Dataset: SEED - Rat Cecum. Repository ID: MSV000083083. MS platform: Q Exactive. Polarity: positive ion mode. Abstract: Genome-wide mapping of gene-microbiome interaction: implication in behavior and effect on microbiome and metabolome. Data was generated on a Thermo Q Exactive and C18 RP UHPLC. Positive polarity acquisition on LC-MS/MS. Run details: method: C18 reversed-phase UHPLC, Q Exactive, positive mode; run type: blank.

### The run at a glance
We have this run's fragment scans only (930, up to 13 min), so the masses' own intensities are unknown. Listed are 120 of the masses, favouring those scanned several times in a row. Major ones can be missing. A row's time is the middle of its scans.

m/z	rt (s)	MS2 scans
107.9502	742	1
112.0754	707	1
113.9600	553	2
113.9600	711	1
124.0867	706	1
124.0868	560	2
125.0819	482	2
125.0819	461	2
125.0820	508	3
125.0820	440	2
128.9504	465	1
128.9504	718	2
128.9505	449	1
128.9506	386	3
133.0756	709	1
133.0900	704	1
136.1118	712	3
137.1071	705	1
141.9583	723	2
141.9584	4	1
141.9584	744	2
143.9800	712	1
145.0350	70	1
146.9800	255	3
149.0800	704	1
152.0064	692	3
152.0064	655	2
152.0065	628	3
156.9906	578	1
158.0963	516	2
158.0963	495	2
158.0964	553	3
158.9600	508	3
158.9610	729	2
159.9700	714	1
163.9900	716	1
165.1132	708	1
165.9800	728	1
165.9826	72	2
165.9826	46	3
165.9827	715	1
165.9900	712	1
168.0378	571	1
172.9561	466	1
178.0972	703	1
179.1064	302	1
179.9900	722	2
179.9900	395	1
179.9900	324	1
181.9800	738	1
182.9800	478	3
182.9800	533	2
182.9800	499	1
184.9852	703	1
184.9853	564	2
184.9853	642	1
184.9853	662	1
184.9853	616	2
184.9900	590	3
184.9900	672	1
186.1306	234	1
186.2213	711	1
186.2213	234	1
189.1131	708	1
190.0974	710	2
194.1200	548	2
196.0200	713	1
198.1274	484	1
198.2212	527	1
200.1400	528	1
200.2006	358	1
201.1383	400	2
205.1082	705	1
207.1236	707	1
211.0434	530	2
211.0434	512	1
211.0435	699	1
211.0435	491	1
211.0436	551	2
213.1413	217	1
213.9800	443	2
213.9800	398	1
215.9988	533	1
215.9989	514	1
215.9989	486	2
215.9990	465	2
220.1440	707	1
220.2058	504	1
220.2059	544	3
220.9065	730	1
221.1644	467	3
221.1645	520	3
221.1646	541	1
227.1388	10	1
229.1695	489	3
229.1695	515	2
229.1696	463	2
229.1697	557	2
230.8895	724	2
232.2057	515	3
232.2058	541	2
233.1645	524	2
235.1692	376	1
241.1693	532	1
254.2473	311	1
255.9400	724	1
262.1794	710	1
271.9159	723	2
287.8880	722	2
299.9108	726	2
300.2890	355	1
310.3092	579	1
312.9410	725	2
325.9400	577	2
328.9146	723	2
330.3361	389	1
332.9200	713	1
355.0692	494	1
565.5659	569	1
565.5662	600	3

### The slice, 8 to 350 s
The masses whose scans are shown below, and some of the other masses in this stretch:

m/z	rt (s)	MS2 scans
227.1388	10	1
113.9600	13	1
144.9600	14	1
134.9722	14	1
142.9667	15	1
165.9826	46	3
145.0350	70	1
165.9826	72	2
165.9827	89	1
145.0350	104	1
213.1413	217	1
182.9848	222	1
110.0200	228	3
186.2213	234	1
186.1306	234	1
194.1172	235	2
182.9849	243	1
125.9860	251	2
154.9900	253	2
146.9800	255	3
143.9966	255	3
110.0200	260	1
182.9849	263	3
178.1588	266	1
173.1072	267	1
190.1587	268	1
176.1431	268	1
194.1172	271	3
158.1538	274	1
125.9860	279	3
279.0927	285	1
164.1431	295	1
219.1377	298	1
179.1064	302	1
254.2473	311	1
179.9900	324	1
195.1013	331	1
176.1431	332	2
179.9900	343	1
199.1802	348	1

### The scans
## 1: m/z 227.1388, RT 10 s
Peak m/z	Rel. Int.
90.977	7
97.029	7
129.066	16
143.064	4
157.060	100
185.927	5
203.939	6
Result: Fragment formulas: 157.060 C6H9N2O3+, 129.066 C5H9N2O2+, 97.029 C5H5O2+. Ion C11H19N2O3+, likely [M+H]+ of C11H18N2O3; structure open. Confidence 0.98.

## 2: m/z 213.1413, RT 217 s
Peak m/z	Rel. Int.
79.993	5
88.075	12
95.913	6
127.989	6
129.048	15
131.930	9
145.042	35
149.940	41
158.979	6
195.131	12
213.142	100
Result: Likely inorganic or metal-containing ion. A better scan would help confirm this. Confidence 0.78.

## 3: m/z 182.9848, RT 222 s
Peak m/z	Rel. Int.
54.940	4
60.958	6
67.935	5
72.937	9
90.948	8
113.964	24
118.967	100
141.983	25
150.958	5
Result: Likely inorganic or metal-containing ion. Confidence 0.80.

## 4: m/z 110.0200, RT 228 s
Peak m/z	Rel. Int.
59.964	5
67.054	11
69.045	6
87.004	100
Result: Likely inorganic or metal-containing ion. A better scan would help confirm this. Confidence 0.90.

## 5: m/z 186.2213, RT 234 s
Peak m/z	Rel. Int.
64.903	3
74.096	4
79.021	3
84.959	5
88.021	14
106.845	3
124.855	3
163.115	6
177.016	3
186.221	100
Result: Composition C12H28N+; not identified further.

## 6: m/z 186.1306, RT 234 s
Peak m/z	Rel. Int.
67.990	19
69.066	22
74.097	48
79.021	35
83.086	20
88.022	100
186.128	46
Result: Best ion formula, uncertain: C10H20NS+. Confidence 0.78.

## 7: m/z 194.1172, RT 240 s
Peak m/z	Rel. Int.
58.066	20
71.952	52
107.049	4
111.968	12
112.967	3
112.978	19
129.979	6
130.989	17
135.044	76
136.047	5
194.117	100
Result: Fragment formulas: 135.044 C8H7O2+, 58.066 C3H8N+. Ion C11H16NO2+, likely [M]+ of C11H16NO2; structure open.

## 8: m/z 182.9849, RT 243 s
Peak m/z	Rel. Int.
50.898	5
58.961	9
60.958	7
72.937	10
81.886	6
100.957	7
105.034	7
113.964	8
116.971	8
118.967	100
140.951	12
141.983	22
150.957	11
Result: Likely inorganic or metal-containing ion. Confidence 0.80.

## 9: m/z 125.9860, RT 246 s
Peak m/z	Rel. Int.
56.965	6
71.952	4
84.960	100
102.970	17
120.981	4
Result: Probably not a sample metabolite as such: calcium adduct ion, CaC3H4NO2+. Confidence 0.65.

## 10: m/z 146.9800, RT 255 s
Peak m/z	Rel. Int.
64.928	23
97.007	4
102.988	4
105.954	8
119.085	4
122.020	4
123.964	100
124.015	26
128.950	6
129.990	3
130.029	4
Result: Likely inorganic or metal-containing ion. A better scan would help confirm this. Confidence 0.78.

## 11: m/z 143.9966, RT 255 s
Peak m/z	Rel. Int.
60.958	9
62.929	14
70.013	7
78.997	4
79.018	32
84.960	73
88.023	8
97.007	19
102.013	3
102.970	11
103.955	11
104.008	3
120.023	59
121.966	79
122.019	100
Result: Likely inorganic or metal-containing ion. A better scan would help confirm this. Confidence 0.78.

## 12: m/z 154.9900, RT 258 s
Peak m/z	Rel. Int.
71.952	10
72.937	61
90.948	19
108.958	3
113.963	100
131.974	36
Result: Likely inorganic or metal-containing ion. Confidence 0.80.

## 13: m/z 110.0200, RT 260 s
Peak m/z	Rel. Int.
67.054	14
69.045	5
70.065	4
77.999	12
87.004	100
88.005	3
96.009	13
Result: Likely inorganic or metal-containing ion. A better scan would help confirm this. Confidence 0.90.

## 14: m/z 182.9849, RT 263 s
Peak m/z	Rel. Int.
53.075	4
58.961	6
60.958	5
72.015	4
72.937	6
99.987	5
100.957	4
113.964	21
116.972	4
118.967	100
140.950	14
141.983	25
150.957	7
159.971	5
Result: Likely inorganic or metal-containing ion. Confidence 0.80.

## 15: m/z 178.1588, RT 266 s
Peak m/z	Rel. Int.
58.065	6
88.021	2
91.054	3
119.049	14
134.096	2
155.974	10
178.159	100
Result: Best ion formula, uncertain: C12H20N+.

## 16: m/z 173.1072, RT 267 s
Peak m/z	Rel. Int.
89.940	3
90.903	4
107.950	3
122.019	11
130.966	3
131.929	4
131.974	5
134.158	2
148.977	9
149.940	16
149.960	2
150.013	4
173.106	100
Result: Composition C11H13N2+; not identified further. A better scan would help confirm this.

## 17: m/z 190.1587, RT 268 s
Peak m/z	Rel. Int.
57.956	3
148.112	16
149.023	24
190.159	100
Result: Ion C13H20N+, likely [M+H]+ of C13H19N; structure open.

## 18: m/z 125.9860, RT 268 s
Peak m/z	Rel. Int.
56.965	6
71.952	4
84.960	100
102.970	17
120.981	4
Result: Probably not a sample metabolite as such: calcium adduct ion, CaC3H4NO2+. Confidence 0.65.

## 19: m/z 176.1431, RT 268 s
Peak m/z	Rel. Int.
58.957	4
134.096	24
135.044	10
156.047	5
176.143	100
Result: Composition C12H18N+; not identified further. Confidence 0.99.

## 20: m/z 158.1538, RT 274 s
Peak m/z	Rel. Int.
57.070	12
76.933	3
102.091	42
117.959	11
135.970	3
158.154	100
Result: Ion C9H20NO+, likely [M+H]+ of C9H19NO; structure open. A better scan would help confirm this. Confidence 0.92.

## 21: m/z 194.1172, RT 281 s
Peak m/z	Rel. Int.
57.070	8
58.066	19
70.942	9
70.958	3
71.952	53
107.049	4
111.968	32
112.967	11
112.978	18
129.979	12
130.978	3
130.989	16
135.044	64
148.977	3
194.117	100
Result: Assigned product ions: 135.044 C8H7O2+, 107.049 C7H7O+, 58.066 C3H8N+, 57.070 C4H9+. Ion C11H16NO2+, likely [M]+ of C11H16NO2; structure open.

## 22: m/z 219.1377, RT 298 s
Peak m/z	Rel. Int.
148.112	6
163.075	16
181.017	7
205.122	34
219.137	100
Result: Composition C14H19O2+; not identified further. Confidence 0.99.

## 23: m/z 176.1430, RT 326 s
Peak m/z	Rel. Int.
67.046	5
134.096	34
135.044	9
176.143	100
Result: Composition C12H18N+; not identified further. Confidence 0.99.

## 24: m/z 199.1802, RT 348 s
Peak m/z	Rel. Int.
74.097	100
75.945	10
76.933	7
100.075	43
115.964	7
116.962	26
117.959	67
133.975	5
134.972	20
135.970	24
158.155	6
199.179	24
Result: Fragment formulas: 100.075 C5H10NO+, 74.097 C4H12N+. Ion C11H23N2O+, likely [M+H]+ of C11H22N2O; structure open. Confidence 0.77.
Structure candidates for C11H22N2O [M+H]+, most likely first:
3-cyclohexyl-1,1-diethylurea, CCN(CC)C(=O)NC1CCCCC1: 0.49
not listed: 0.51

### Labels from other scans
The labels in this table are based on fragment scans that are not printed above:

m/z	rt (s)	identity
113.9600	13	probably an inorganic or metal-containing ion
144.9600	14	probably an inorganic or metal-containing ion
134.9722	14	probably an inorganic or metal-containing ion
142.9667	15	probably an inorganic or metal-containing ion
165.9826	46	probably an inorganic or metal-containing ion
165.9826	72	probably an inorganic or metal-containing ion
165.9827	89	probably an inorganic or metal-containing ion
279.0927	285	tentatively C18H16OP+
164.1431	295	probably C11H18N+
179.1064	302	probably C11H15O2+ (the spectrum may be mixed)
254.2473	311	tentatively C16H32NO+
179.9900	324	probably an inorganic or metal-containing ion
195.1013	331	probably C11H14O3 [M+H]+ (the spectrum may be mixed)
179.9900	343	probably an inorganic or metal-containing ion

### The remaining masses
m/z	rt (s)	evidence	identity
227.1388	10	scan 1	probably C11H18N2O3 [M+H]+
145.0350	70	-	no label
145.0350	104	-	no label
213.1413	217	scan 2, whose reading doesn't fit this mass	no label
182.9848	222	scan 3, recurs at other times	probably an inorganic or metal-containing ion (perhaps background, or a peak's tail)
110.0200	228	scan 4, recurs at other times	probably an inorganic or metal-containing ion (perhaps background, or a peak's tail)
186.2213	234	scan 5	probably C12H28N+
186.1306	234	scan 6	tentatively C10H20NS+
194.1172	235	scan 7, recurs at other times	probably C11H16NO2 [M]+ (perhaps background, or a peak's tail)
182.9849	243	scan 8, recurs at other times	probably an inorganic or metal-containing ion (perhaps background, or a peak's tail)
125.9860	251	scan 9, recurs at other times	probably a calcium adduct ion (perhaps background, or a peak's tail)
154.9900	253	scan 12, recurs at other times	probably an inorganic or metal-containing ion (perhaps background, or a peak's tail)
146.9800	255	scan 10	probably an inorganic or metal-containing ion
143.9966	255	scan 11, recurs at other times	probably an inorganic or metal-containing ion (perhaps background, or a peak's tail)
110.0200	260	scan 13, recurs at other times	probably an inorganic or metal-containing ion (perhaps background, or a peak's tail)
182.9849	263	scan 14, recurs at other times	probably an inorganic or metal-containing ion (perhaps background, or a peak's tail)
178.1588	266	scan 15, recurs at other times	tentatively C12H20N+ (perhaps background, or a peak's tail)
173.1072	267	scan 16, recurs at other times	probably C11H13N2+ (perhaps background, or a peak's tail)
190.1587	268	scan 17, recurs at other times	probably C13H19N [M+H]+ (perhaps background, or a peak's tail)
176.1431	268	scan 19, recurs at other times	C12H18N+ (perhaps background, or a peak's tail)
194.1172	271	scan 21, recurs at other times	probably C11H16NO2 [M]+ (perhaps background, or a peak's tail)
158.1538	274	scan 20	probably C9H19NO [M+H]+
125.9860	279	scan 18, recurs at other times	probably a calcium adduct ion (perhaps background, or a peak's tail)
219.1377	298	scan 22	C14H19O2+
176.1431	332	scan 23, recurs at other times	C12H18N+ (perhaps background, or a peak's tail)
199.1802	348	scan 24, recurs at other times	probably C11H22N2O [M+H]+ (perhaps background, or a peak's tail)